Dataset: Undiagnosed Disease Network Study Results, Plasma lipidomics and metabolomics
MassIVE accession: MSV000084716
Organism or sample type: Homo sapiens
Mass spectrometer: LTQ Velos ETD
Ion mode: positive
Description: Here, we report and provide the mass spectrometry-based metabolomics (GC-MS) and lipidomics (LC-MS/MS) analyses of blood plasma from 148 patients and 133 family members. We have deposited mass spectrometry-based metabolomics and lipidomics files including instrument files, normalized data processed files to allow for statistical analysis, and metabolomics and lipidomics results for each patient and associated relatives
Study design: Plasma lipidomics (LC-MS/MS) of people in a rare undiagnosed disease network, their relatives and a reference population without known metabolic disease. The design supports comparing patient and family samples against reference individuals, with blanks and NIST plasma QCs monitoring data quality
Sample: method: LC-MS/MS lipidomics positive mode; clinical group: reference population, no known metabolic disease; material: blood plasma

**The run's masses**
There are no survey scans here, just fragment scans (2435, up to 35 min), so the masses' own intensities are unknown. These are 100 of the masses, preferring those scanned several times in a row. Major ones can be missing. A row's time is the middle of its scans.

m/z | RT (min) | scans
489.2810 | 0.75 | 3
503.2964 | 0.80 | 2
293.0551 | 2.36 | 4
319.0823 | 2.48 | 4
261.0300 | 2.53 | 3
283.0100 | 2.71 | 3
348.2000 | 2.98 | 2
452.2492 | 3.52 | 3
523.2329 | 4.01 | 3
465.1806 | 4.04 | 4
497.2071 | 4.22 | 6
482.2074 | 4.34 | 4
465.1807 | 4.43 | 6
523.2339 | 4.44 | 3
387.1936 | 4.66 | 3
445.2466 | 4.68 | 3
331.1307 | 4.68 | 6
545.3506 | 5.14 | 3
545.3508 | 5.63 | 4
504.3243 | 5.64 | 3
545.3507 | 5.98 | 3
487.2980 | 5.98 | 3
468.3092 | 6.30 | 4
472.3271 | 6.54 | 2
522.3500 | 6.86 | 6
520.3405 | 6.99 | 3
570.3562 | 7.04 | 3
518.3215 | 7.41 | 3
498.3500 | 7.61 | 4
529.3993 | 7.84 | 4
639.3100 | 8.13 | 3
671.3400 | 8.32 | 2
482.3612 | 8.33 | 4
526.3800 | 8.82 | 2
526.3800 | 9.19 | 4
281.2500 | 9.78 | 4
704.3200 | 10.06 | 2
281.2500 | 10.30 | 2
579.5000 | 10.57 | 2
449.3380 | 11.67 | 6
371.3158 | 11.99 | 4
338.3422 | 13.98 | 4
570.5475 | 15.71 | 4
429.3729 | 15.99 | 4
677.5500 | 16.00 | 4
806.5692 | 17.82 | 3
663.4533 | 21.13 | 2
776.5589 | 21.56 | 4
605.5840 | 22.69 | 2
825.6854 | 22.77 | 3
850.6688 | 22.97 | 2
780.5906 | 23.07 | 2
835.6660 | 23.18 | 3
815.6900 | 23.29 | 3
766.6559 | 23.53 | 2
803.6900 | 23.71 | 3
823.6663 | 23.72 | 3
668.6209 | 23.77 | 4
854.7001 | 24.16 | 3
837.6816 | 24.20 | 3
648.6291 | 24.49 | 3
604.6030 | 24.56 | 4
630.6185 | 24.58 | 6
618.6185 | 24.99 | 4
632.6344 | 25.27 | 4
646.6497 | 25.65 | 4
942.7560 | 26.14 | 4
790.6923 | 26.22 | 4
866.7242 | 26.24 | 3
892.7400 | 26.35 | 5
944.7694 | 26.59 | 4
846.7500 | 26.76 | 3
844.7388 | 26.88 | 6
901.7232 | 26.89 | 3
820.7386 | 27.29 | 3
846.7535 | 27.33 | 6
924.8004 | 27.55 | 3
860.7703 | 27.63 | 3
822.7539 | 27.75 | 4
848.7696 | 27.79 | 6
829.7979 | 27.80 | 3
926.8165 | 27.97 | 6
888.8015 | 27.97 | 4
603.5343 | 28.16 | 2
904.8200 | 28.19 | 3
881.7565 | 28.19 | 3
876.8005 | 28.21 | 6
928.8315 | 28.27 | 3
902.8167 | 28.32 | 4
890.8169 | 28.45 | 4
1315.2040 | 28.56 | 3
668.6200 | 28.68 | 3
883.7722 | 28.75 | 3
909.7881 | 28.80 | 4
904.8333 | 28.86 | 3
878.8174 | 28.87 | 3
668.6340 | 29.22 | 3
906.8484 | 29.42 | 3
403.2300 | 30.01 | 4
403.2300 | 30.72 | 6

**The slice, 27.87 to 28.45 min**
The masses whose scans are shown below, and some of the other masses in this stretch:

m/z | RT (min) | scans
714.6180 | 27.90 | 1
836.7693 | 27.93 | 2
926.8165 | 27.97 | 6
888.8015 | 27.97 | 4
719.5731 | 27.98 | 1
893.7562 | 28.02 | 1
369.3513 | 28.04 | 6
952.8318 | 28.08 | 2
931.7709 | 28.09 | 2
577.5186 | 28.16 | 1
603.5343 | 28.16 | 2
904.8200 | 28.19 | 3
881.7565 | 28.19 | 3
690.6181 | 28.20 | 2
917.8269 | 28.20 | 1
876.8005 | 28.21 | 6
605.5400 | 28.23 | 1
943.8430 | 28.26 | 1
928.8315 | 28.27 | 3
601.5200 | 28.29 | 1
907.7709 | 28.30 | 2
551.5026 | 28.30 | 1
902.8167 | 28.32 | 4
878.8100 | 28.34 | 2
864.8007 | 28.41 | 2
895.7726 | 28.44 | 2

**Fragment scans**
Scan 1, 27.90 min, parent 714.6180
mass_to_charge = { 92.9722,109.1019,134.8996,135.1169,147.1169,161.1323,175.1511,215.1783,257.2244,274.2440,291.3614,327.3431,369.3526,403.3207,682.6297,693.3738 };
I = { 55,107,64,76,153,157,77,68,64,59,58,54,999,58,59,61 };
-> cholesteryl ester; CE 22:6; C49H76O2; [M+NH4]+. Double-bond position and branching are not determined.
Peak formulas, by exact mass: 369.3526 C27H45+ | 161.1323 C12H17+ | 147.1169 C11H15+ | 135.1169 C10H15+ | 109.1019 C8H13+

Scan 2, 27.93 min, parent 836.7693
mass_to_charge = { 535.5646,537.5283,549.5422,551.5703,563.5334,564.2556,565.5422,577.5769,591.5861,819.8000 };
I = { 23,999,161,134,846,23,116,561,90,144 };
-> Best ion formula, uncertain: C52H102NO6+. This scan alone may not settle the call.

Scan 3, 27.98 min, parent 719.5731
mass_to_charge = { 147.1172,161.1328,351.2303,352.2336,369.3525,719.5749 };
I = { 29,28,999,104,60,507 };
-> Elutes with scan 1, and the two masses fit one molecule, C49H76O2, as [M+NH4]+ there and [M+Na]+ here. Likely the lipid CE 22:6 (C49H76O2, [M+Na]+). (p = 0.79).
Peak formulas, by exact mass: 719.5749 C49H76NaO2+ precursor | 369.3525 C27H45+

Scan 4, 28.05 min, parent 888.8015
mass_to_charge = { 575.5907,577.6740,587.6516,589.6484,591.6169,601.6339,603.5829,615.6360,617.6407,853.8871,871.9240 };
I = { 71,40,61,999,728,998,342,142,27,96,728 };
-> The ion is C56H106NO6+. This scan alone may not settle the call.

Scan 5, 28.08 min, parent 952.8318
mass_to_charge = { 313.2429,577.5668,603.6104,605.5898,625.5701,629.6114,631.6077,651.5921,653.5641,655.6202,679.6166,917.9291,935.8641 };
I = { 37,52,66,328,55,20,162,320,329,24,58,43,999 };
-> Best ion formula, uncertain: C61H110NO6+.

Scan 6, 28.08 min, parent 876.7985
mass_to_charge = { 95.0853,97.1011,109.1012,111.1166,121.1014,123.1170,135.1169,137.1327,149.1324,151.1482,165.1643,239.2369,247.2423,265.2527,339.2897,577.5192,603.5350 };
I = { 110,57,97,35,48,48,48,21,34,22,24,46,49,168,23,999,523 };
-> Lipid: TG 52:2 (C55H102O6, [M+NH4]+). Only the total of carbons and double bonds is known.
Peak formulas, by exact mass: 603.5350 C39H71O4+ | 577.5192 C37H69O4+ | 265.2527 C18H33O+ | 247.2423 C18H31+ | 239.2369 C16H31O+ | 135.1169 C10H15+ | 123.1170 C9H15+ | 121.1014 C9H13+ | 109.1012 C8H13+ | 97.1011 C7H13+ | 95.0853 C7H11+

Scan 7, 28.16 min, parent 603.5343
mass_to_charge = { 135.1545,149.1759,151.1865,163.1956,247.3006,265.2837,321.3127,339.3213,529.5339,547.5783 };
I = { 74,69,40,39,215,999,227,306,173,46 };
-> Best ion formula, uncertain: C39H71O4+.

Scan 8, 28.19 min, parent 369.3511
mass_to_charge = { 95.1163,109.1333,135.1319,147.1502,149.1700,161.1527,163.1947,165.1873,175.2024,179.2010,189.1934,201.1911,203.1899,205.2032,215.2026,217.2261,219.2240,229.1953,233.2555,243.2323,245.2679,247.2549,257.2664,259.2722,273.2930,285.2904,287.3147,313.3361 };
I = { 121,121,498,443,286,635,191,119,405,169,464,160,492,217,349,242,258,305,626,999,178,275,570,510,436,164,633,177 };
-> The ion is C27H45+. This scan alone may not settle the call. Some main peaks are unassigned, so the spectrum may be mixed.

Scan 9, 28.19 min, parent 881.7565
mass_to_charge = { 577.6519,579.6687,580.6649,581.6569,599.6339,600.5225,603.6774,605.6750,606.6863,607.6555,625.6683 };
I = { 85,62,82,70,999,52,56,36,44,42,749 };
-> Comes out with scan 6, and together they fit one molecule, C55H102O6, as [M+NH4]+ there and [M+Na]+ here. That would make the ion C55H102NaO6+.

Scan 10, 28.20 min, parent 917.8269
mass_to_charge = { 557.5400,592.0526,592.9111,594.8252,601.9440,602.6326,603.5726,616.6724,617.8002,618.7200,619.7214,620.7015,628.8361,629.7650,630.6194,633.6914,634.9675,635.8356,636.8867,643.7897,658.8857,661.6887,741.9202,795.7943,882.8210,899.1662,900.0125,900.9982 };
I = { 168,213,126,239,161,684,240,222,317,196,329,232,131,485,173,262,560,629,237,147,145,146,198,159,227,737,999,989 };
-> The ion is C57H109N2O6+. Another ion of the same compound would help confirm this.

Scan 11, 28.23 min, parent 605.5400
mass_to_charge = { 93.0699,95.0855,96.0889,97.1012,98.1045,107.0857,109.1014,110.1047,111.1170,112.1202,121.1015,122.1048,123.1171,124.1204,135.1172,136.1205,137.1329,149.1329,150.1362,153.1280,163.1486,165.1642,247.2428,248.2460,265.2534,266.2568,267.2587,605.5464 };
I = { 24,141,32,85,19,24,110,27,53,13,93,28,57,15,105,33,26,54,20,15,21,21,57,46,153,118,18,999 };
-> Fragments with one fitting formula: 165.1642 C12H21+, 163.1486 C12H19+, 153.1280 C10H17O+, 149.1329 C11H17+, 137.1329 C10H17+, 135.1172 C10H15+, 123.1171 C9H15+, 121.1015 C9H13+, 111.1170 C8H15+, 109.1014 C8H13+, 107.0857 C8H11+, 97.1012 C7H13+, 95.0855 C7H11+, 93.0699 C7H9+. Formula: undetermined. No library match.

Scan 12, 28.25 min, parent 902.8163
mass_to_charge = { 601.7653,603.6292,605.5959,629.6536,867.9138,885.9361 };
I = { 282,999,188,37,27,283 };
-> The ion is C57H108NO6+. This scan alone may not settle the call. (p = 0.98)

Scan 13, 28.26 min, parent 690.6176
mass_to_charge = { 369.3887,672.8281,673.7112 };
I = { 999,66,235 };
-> Best ion formula, uncertain: C47H80NO2+. This scan alone may not settle the call. Some main peaks are unassigned, so the spectrum may be mixed.

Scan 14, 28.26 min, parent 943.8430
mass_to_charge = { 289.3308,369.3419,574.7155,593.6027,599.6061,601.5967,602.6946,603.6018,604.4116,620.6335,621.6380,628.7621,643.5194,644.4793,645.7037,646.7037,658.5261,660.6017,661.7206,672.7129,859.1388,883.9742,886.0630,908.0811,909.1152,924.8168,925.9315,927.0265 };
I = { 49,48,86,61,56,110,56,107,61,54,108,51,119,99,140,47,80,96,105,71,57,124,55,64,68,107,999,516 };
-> Best ion formula, uncertain: C59H111N2O6+. Another ion of the same compound would help confirm this.

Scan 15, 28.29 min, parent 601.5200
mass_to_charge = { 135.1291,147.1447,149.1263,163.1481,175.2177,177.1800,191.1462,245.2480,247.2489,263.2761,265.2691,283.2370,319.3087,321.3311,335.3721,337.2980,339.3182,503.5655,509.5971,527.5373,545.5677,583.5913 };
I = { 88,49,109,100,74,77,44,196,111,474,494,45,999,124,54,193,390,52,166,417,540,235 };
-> Best ion formula, uncertain: C39H69O4+. This scan alone may not settle the call.

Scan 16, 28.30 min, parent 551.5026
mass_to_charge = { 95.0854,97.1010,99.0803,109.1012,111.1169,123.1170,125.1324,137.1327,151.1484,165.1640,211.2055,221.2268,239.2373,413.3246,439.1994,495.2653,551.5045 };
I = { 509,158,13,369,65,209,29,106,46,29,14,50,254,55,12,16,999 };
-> The ion is C35H67O4+. (p = 1.00). Likely class: Glycerolipids.
Peak formulas, by exact mass: 551.5045 C35H67O4+ precursor | 239.2373 C16H31O+ | 221.2268 C16H29+ | 165.1640 C12H21+ | 151.1484 C11H19+ | 137.1327 C10H17+ | 125.1324 C9H17+ | 123.1170 C9H15+ | 111.1169 C8H15+ | 109.1012 C8H13+ | 97.1010 C7H13+ | 95.0854 C7H11+

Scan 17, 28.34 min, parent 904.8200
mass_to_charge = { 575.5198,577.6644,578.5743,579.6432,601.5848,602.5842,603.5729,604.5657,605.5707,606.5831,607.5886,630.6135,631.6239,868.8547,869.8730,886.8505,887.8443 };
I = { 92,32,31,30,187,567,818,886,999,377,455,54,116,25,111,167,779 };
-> Best ion formula, uncertain: C57H108NO6+. The selected precursor is its M+2 isotope peak. (p = 0.77)

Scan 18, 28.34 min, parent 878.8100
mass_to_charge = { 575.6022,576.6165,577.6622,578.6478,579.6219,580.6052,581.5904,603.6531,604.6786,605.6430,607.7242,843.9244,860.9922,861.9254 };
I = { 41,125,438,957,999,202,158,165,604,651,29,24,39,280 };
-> Best ion formula, uncertain: C55H106NO6+. The selected precursor is its M+2 isotope peak.

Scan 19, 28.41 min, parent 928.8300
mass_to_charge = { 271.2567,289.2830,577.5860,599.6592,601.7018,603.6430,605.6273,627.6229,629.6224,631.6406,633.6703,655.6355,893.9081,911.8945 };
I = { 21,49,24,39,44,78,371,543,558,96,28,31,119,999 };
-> The ion is C59H110NO6+.

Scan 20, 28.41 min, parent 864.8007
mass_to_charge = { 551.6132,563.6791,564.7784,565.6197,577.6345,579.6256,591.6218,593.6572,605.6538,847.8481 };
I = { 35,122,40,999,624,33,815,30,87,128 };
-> Best ion formula, uncertain: C54H106NO6+. This scan alone may not settle the call.

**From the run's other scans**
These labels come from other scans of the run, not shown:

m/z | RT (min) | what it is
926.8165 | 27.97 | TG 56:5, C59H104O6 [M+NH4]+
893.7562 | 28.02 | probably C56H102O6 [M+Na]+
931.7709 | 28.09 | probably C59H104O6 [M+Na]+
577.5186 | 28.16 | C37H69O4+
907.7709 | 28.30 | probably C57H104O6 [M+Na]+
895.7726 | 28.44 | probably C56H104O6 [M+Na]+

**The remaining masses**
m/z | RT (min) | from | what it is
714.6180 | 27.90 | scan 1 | CE 22:6, C49H76O2 [M+NH4]+
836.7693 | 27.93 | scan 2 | tentatively C52H102NO6+
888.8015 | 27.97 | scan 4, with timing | probably [M+NH4]+ of the molecule that gives 893.7562 (C56H102O6)
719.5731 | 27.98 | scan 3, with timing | probably [M+Na]+ of the molecule that gives 714.6180 (CE 22:6)
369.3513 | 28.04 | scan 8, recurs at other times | probably C27H45+ (the spectrum may be mixed) (perhaps background, or a peak's tail)
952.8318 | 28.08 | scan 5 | tentatively C61H110NO6+
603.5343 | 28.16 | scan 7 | tentatively C39H71O4+
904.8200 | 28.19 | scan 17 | perhaps an isotope peak of C57H108NO6+
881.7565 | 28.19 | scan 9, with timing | probably [M+Na]+ of the molecule that gives 876.8005 (TG 52:2)
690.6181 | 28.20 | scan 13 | tentatively C47H80NO2+ (the spectrum may be mixed)
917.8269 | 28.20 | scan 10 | probably C57H109N2O6+
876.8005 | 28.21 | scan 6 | TG 52:2, C55H102O6 [M+NH4]+
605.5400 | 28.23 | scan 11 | unknown
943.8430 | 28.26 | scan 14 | tentatively C59H111N2O6+
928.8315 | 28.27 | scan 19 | probably C59H110NO6+
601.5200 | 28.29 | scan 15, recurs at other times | tentatively C39H69O4+ (perhaps background, or a peak's tail)
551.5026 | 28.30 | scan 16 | C35H67O4+
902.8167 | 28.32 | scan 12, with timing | probably [M+NH4]+ of the molecule that gives 907.7709 (C57H104O6)
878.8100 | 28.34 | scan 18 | perhaps an isotope peak of C55H106NO6+
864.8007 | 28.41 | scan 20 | tentatively C54H106NO6+

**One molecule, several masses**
- At 27.90 min, 2 masses probably come from one molecule, CE 22:6 (C49H76O2): 714.6180 [M+NH4]+ and 719.5731 [M+Na]+.
- At 28.02 min, 2 masses probably come from one molecule, C56H102O6: 893.7562 [M+Na]+ and 888.8015 [M+NH4]+.
- At 28.21 min, 2 masses probably come from one molecule, TG 52:2 (C55H102O6): 876.8005 [M+NH4]+ and 881.7565 [M+Na]+.
- At 28.30 min, 2 masses probably come from one molecule, C57H104O6: 907.7709 [M+Na]+ and 902.8167 [M+NH4]+.